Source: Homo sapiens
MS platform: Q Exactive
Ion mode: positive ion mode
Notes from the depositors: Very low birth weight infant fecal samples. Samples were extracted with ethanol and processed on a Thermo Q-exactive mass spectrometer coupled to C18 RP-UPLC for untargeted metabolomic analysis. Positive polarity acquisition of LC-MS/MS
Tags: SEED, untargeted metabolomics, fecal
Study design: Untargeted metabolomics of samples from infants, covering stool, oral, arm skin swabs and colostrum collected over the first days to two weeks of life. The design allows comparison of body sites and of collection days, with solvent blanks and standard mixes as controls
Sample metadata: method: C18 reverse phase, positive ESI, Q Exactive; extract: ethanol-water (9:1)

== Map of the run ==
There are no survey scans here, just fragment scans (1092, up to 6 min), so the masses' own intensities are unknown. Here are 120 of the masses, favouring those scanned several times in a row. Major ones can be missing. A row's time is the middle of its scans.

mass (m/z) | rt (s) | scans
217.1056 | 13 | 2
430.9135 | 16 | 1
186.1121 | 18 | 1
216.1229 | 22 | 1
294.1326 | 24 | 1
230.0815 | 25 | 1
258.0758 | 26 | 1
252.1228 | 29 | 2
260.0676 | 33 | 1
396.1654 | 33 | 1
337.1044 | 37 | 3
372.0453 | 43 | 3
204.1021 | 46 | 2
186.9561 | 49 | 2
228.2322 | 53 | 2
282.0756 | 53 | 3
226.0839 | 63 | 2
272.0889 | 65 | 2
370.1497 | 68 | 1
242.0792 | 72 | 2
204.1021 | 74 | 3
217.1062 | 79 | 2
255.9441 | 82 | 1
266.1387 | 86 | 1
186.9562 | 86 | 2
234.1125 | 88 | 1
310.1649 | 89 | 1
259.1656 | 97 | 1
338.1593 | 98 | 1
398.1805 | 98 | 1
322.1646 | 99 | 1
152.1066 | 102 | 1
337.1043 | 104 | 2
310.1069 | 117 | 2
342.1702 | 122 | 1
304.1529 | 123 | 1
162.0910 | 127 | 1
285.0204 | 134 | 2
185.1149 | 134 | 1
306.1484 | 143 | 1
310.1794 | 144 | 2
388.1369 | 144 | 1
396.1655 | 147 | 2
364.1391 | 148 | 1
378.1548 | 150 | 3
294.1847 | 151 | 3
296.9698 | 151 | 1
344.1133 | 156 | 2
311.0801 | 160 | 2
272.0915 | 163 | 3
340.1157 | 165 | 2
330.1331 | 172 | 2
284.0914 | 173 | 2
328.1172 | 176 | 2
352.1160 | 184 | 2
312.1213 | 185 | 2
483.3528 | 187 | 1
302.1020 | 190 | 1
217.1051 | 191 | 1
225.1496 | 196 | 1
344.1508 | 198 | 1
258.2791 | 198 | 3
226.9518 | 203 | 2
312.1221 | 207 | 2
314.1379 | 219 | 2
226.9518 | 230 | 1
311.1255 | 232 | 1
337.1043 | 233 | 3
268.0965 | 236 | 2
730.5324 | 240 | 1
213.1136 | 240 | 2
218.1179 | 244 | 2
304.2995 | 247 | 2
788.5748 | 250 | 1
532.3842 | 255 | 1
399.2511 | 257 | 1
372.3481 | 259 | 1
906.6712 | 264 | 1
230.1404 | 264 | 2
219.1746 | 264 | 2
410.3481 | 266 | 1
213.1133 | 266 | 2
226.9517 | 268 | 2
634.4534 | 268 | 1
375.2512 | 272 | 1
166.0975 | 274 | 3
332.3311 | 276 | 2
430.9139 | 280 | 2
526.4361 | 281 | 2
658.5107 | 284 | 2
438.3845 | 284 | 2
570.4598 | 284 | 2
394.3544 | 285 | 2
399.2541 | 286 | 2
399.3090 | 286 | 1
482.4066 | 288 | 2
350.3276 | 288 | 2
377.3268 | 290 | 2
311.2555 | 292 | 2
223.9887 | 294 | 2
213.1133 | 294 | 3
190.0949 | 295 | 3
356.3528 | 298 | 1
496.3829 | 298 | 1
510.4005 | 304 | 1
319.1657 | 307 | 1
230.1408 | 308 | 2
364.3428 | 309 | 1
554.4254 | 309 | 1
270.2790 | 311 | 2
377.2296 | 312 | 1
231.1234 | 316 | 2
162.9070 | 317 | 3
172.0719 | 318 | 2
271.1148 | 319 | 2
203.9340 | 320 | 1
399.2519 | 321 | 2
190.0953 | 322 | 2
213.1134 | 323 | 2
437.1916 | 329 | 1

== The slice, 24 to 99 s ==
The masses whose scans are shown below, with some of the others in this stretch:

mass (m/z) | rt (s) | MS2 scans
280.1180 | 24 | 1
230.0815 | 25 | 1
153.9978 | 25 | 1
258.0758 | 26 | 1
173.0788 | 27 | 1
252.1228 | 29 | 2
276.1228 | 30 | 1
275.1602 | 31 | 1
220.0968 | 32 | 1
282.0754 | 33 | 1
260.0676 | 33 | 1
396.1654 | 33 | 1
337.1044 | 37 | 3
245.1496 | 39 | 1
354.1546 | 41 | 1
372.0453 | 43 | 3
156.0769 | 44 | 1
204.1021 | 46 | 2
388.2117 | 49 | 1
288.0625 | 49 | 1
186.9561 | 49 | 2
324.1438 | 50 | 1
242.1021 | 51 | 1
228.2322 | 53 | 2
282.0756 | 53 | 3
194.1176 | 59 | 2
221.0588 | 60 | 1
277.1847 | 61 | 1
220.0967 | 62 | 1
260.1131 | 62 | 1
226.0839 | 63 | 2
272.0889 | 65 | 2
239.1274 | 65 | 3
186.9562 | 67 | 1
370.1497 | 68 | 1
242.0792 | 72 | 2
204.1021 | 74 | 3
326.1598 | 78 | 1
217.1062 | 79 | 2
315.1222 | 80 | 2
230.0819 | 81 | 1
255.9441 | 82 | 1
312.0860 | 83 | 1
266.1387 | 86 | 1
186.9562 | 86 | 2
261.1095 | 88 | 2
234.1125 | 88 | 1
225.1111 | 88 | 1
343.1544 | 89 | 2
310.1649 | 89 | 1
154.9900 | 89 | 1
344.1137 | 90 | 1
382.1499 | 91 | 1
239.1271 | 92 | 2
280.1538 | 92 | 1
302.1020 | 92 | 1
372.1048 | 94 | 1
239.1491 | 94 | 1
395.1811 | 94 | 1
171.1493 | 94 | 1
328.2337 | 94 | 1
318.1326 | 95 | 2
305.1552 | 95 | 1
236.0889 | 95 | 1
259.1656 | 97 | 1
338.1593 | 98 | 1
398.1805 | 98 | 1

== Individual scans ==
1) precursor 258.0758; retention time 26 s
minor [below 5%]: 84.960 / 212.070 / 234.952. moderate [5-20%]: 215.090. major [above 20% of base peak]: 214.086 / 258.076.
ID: Best ion formula, uncertain: C14H12NO4+. (p = 0.80).
Assigned peaks: 212.070 C13H10NO2+ | 214.086 C13H12NO2+ | 258.076 C14H12NO4+ (precursor)

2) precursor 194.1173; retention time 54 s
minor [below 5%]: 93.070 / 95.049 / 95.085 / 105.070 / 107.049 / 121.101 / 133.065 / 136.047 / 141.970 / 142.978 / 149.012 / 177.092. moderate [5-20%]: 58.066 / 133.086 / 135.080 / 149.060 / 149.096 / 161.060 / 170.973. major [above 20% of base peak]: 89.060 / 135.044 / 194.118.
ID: Composition C11H16NO2+; not identified further. (p = 0.93).
Assigned peaks: 58.066 C3H8N+ | 93.070 C7H9+ | 95.049 C6H7O+ | 95.085 C7H11+ | 105.070 C8H9+ | 107.049 C7H7O+ | 121.101 C9H13+ | 135.044 C8H7O2+ | 135.080 C9H11O+ | 149.060 C9H9O2+ | 149.096 C10H13O+ | 177.092 C11H13O2+ | 194.118 C11H16NO2+ (precursor)

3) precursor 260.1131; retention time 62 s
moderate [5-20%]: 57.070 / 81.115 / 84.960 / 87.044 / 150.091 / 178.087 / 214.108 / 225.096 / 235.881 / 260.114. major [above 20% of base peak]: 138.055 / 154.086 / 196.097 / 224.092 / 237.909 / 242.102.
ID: C11H18NO6+; most likely C11H17NO6 as [M+H]+. No structure assigned. (p = 0.92).
Assigned peaks: 57.070 C4H9+ | 87.044 C4H7O2+ | 138.055 C7H8NO2+ | 150.091 C9H12NO+ | 154.086 C8H12NO2+ | 178.087 C10H12NO2+ | 196.097 C10H14NO3+ | 214.108 C10H16NO4+ | 224.092 C11H14NO4+ | 242.102 C11H16NO5+ | 260.114 C11H18NO6+ (precursor)

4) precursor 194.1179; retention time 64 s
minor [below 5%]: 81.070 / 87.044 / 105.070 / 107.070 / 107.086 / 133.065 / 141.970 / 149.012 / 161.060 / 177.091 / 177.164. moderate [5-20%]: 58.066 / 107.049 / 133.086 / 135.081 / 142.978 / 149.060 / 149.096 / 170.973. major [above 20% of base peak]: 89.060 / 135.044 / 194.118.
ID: Composition C11H16NO2+; not identified further. (p = 0.93).
Assigned peaks: 58.066 C3H8N+ | 81.070 C6H9+ | 87.044 C4H7O2+ | 105.070 C8H9+ | 107.049 C7H7O+ | 107.086 C8H11+ | 133.065 C9H9O+ | 135.044 C8H7O2+ | 135.081 C9H11O+ | 149.060 C9H9O2+ | 149.096 C10H13O+ | 177.091 C11H13O2+ | 194.118 C11H16NO2+ (precursor)

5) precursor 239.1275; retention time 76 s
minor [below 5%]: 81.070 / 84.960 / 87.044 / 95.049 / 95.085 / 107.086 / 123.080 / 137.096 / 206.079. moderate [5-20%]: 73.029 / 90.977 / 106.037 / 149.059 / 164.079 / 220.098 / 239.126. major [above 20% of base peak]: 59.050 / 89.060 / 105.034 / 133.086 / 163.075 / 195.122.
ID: C13H19O4+; most likely C13H18O4 as [M+H]+. No structure assigned. (p = 0.93).
Chance of each structure for C13H18O4 [M+H]+: 2-[2-(2-methoxyethoxy)ethoxy]-1-phenylethanone, COCCOCCOCC(=O)c1ccccc1 (14%) | 1-(2-hydroxypropoxy)propan-2-yl benzoate, CC(O)COCC(C)OC(=O)c1ccccc1 (9%) | not listed (77%)
Assigned peaks: 59.050 C3H7O+ | 73.029 C3H5O2+ | 89.060 C4H9O2+ | 95.085 C7H11+ | 105.034 C7H5O+ | 133.086 C6H13O3+ | 149.059 C9H9O2+ | 163.075 C10H11O2+ | 239.126 C13H19O4+ (precursor)

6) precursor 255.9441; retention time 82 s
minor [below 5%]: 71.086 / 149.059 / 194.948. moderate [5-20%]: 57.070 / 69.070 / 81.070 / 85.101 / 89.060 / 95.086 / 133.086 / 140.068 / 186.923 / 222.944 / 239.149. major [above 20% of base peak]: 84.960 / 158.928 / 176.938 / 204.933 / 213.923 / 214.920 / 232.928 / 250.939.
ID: Reads as inorganic or metal-containing ion. (p = 0.80)

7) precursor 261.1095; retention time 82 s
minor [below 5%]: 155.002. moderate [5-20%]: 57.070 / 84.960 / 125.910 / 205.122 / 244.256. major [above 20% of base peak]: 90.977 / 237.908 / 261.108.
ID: Reads as inorganic or metal-containing ion. (p = 0.80)

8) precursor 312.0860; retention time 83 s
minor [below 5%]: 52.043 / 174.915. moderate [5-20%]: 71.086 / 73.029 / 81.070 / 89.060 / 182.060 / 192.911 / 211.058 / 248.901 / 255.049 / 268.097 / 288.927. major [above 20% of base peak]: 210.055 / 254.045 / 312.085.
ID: Mass differences fit CO2 to 268.097. Ranked ion formulas (unconfirmed): C17H14NO5+ 0.75. If right, neutral C17H13NO5, [M+H]+. Assuming C17H14NO5+: peaks explained: 268.097 C16H14NO3+, 254.045 C14H8NO4+, 210.055 C13H8NO2+, 182.060 C12H8NO+, 73.029 C3H5O2+. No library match.

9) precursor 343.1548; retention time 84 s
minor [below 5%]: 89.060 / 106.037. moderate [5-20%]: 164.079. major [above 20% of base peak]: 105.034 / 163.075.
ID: [M+H]+ of C20H22O5; best candidate, uncertain: Di(propylene glycol) dibenzoate, CC(COCC(C)OC(=O)c1ccccc1)OC(=O)c1ccccc1. (p = 0.61). Class: Benzene and substituted derivatives.
Chance of each structure for C20H22O5 [M+H]+: Di(propylene glycol) dibenzoate, CC(COCC(C)OC(=O)c1ccccc1)OC(=O)c1ccccc1 (61%) | 2-(2-benzoyloxypropoxy)propyl benzoate, CC(COC(=O)c1ccccc1)OCC(C)OC(=O)c1ccccc1 (11%) | 3-(3-benzoyloxypropoxy)propyl benzoate, O=C(OCCCOCCCOC(=O)c1ccccc1)c1ccccc1 (10%) | 2-(1-benzoyloxypropan-2-yloxy)propyl benzoate, CC(COC(=O)c1ccccc1)OC(C)COC(=O)c1ccccc1 (9%) | not listed (9%)
Assigned peaks: 105.034 C7H5O+ | 163.075 C10H11O2+

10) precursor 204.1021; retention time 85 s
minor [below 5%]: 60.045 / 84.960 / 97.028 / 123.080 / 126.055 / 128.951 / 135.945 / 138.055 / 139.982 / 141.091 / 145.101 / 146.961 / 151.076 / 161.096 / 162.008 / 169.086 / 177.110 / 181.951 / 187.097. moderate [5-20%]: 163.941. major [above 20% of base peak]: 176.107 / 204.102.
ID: Composition C12H14NO2+; not identified further. Possibly formed in the source. (p = 0.95).
Assigned peaks: 60.045 C2H6NO+ | 97.028 C5H5O2+ | 123.080 C8H11O+ | 126.055 C6H8NO2+ | 138.055 C7H8NO2+ | 176.107 C11H14NO+ | 204.102 C12H14NO2+ (precursor)

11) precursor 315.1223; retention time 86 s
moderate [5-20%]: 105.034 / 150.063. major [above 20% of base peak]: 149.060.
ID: Likely Diethylene glycol dibenzoate, O=C(OCCOCCOC(=O)c1ccccc1)c1ccccc1 (C18H18O5, [M+H]+). (p = 0.84).
Chance of each structure for C18H18O5 [M+H]+: Diethylene glycol dibenzoate, O=C(OCCOCCOC(=O)c1ccccc1)c1ccccc1 (84%) | not listed (16%)
Assigned peaks: 105.034 C7H5O+ benzoyl | 149.060 C9H9O2+ (*CCOC(=O)c1ccccc1)

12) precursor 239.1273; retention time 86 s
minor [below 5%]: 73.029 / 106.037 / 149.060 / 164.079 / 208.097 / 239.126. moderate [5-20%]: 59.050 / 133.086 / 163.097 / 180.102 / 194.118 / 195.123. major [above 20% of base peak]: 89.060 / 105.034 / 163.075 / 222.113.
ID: C13H19O4+; most likely C13H18O4 as [M+H]+. No structure assigned. (p = 0.81).
Chance of each structure for C13H18O4 [M+H]+: 2-(2-ethoxyethoxy)ethyl benzoate, CCOCCOCCOC(=O)c1ccccc1 (14%) | 2-(2-hydroxypropoxy)propyl benzoate, CC(O)COC(C)COC(=O)c1ccccc1 (4%) | not listed (82%)
Assigned peaks: 59.050 C3H7O+ | 89.060 C4H9O2+ | 105.034 C7H5O+ | 133.086 C6H13O3+ | 149.060 C9H9O2+ | 163.075 C10H11O2+ | 163.097 C7H15O4+ | 239.126 C13H19O4+ (precursor)

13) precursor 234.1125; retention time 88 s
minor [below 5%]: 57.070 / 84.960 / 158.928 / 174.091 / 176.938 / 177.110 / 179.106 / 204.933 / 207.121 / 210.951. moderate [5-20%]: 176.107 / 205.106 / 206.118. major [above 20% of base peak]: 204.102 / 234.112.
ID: C13H16NO3+; most likely C13H15NO3 as [M+H]+. No structure assigned. (p = 0.76).
Assigned peaks: 174.091 C11H12NO+ | 176.107 C11H14NO+ | 179.106 C11H15O2+ | 204.102 C12H14NO2+ | 206.118 C12H16NO2+ | 234.112 C13H16NO3+ (precursor)

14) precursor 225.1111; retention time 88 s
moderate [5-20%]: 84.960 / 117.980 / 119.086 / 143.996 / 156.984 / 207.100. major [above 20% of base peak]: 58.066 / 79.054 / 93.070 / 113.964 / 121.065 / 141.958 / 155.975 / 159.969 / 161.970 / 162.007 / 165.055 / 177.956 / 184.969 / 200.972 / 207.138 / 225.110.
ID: Best ion formula, uncertain: C10H18NaO4+. The call may need more than this one scan. Much of the strong signal is not assigned to this ion.

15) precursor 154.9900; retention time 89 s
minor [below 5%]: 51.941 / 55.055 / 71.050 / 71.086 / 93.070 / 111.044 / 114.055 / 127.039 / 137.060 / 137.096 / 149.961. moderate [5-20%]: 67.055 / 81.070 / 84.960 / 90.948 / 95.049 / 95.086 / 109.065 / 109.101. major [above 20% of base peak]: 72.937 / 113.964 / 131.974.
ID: Reads as iron adduct ion (FeC4H7N2O+). (p = 0.96)

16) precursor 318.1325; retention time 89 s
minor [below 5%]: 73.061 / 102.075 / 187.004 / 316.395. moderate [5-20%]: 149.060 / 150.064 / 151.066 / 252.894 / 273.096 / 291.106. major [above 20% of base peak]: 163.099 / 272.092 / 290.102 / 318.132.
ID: Mass differences fit C2H4 to 290.102, C2H6O to 272.092. Formula: undetermined. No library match.

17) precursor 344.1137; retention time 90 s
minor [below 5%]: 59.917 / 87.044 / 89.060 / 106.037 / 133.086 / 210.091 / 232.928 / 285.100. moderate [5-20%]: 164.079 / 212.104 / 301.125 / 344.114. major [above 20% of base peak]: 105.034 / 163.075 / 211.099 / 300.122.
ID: Ranked ion formulas (unconfirmed): C16H20ClN3NaO2+ 0.08. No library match.

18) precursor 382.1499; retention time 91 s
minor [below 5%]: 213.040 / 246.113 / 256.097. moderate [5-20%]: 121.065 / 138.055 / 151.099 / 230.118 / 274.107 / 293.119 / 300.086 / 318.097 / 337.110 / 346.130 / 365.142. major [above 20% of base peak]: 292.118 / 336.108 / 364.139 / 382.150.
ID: C18H24NO8+; most likely C18H23NO8 as [M+H]+. No structure assigned. (p = 0.85).
Assigned peaks: 121.065 C8H9O+ | 138.055 C7H8NO2+ | 151.099 C9H13NO+• | 230.118 C14H16NO2+ | 246.113 C14H16NO3+ | 256.097 C15H14NO3+ | 274.107 C15H16NO4+ | 292.118 C15H18NO5+ | 300.086 C16H14NO5+ | 318.097 C16H16NO6+ | 336.108 C16H18NO7+ | 346.130 C18H20NO6+ | 364.139 C18H22NO7+ | 382.150 C18H24NO8+ (precursor)

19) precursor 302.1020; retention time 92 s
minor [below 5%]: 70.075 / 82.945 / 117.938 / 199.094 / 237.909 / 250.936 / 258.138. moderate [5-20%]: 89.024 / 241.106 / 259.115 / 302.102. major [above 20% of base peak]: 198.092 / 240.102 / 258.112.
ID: Mass differences fit CO2 to 258.112. Ranked ion formulas (unconfirmed): C16H16NO5+ 0.91. If right, neutral C16H15NO5, [M+H]+. Assuming C16H16NO5+: fragment formulas: 258.112 C15H16NO3+, 240.102 C15H14NO2+, 198.092 C13H12NO+, 89.024 C3H5O3+. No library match.

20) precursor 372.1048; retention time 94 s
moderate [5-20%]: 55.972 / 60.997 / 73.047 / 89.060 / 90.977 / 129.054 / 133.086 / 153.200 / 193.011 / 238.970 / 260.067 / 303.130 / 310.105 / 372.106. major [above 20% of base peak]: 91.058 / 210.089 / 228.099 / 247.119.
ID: C17H19NNaO7+; most likely C17H19NO7 as [M+Na]+. No structure assigned. Another ion of the same compound would help confirm this. (p = 0.87).
Assigned peaks: 89.060 C4H9O2+ | 129.054 C6H9O3+ | 133.086 C6H13O3+ | 193.011 C7H6NaO5+ | 210.089 C12H13NNaO+ | 228.099 C12H15NNaO2+ | 310.105 C16H17NNaO4+ | 372.106 C17H19NNaO7+ (precursor)

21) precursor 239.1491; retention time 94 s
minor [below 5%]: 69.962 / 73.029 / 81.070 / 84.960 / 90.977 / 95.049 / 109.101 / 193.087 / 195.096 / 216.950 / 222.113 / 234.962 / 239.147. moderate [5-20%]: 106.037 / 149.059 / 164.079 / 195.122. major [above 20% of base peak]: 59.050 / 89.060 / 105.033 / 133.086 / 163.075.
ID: [M+H]+ of C10H22O6; best candidate, uncertain: pentaethylene glycol, OCCOCCOCCOCCOCCO. (p = 0.53). Class: Organooxygen compounds.
Chance of each structure for C10H22O6 [M+H]+: pentaethylene glycol, OCCOCCOCCOCCOCCO (53%) | not listed (47%)
Assigned peaks: 59.050 C3H7O+ | 73.029 C3H5O2+ | 89.060 C4H9O2+ | 105.033 C7H5O+ | 133.086 C6H13O3+ | 195.122 C8H19O5+ | 239.147 C10H23O6+ (precursor)

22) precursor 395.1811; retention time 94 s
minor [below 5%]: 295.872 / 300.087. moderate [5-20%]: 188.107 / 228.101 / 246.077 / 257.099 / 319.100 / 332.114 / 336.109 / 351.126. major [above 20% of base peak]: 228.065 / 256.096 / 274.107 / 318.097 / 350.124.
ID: Mass differences fit C2H7N to 350.124, C3H9N to 336.109. Formula: undetermined. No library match.

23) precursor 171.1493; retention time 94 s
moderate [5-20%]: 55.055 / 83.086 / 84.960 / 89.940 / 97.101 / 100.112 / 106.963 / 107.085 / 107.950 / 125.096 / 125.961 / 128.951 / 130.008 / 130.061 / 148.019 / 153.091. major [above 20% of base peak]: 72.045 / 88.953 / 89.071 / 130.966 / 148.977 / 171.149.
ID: Best ion formula, uncertain: C9H19N2O+. Much of the strong signal is not assigned to this ion.

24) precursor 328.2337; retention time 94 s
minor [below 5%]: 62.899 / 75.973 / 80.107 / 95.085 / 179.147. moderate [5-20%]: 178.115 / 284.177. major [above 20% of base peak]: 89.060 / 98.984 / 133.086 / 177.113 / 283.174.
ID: [M+NH4]+ of C14H30O7; best candidate, uncertain: CCOCCOCCOCCOCCOCCOCCO. (p = 0.61). Class: Organooxygen compounds.
Chance of each structure for C14H30O7 [M+NH4]+: CCOCCOCCOCCOCCOCCOCCO (61%) | not listed (39%)
Assigned peaks: 89.060 C4H9O2+ | 95.085 C7H11+ | 133.086 C6H13O3+ | 177.113 C8H17O4+ | 283.174 C12H27O7+

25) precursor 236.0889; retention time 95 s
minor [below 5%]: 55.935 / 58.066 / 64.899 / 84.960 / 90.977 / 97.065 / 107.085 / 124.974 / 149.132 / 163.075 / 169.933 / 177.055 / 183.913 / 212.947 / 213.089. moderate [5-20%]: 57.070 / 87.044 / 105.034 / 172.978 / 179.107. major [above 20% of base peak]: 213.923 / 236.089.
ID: Composition C10H15NNaO4+; not identified further. Another ion of the same compound would help confirm this.

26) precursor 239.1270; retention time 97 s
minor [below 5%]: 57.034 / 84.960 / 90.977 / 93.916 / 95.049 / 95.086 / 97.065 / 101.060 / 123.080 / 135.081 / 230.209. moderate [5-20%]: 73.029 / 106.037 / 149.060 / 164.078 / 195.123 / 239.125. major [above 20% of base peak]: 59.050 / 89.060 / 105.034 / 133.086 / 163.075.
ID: C13H19O4+; most likely C13H18O4 as [M+H]+. No structure assigned. (p = 0.94).
Chance of each structure for C13H18O4 [M+H]+: 2-[2-(2-methoxyethoxy)ethoxy]-1-phenylethanone, COCCOCCOCC(=O)c1ccccc1 (14%) | 1-(2-hydroxypropoxy)propan-2-yl benzoate, CC(O)COCC(C)OC(=O)c1ccccc1 (9%) | not listed (77%)
Assigned peaks: 59.050 C3H7O+ | 73.029 C3H5O2+ | 89.060 C4H9O2+ | 105.034 C7H5O+ | 133.086 C6H13O3+ | 149.060 C9H9O2+ | 163.075 C10H11O2+ | 239.125 C13H19O4+ (precursor)

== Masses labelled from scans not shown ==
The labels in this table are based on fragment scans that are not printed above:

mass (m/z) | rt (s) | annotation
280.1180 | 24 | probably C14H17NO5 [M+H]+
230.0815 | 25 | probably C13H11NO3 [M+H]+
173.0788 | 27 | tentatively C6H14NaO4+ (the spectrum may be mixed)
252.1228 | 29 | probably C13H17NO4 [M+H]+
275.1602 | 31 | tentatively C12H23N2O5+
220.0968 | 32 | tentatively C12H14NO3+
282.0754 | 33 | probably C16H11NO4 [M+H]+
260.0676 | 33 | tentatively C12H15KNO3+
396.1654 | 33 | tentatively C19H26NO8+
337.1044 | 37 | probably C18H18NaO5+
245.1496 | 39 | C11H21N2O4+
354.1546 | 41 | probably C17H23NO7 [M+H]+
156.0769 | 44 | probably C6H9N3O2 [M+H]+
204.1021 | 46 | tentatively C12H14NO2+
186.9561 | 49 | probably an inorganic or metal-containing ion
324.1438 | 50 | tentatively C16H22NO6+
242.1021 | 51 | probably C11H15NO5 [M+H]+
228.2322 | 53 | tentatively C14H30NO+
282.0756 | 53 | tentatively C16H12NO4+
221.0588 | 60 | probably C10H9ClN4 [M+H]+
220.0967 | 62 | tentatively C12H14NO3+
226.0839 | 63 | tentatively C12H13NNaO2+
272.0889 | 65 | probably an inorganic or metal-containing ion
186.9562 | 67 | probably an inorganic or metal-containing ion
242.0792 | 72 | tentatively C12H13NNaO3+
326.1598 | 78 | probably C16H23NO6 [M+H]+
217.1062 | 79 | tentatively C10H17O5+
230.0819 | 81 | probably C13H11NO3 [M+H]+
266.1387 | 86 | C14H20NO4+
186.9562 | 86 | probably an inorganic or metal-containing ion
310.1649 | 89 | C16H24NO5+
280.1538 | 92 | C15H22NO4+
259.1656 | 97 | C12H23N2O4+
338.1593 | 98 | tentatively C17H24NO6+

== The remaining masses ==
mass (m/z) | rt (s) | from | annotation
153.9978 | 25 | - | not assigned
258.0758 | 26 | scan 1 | tentatively C14H12NO4+
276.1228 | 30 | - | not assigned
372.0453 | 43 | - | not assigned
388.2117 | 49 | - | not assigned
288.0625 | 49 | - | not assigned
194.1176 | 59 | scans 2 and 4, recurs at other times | C11H16NO2+ (perhaps background, or a peak's tail)
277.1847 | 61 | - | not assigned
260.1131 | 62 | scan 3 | probably C11H17NO6 [M+H]+
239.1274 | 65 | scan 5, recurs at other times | probably C13H18O4 [M+H]+ (perhaps background, or a peak's tail)
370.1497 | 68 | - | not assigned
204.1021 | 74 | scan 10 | probably C12H14NO2+
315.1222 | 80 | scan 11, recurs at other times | likely Diethylene glycol dibenzoate, C18H18O5 [M+H]+, usually a lab contaminant (perhaps background, or a peak's tail)
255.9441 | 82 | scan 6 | probably an inorganic or metal-containing ion
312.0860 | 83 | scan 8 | not assigned
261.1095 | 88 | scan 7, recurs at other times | probably an inorganic or metal-containing ion (perhaps background, or a peak's tail)
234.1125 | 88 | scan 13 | probably C13H15NO3 [M+H]+
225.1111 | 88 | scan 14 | tentatively C10H18NaO4+ (the spectrum may be mixed)
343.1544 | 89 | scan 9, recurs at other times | tentatively Di(propylene glycol) dibenzoate, C20H22O5 [M+H]+, usually a lab contaminant (perhaps background, or a peak's tail)
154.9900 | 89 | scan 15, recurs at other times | probably an iron adduct ion (perhaps background, or a peak's tail)
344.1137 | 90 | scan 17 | not assigned
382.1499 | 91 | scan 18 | probably C18H23NO8 [M+H]+
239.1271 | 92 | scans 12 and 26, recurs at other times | probably C13H18O4 [M+H]+ (perhaps background, or a peak's tail)
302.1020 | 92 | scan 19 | not assigned
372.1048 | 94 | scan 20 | probably C17H19NO7 [M+Na]+
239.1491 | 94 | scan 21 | tentatively pentaethylene glycol, C10H22O6 [M+H]+, usually a lab contaminant
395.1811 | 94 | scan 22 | not assigned
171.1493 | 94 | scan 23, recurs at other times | tentatively C9H19N2O+ (the spectrum may be mixed) (perhaps background, or a peak's tail)
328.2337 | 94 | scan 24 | tentatively CCOCCOCCOCCOCCOCCOCCO, C14H30O7 [M+NH4]+, usually a lab contaminant
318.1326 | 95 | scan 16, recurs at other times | not assigned (perhaps background, or a peak's tail)
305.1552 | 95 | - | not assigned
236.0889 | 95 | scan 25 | probably C10H15NNaO4+
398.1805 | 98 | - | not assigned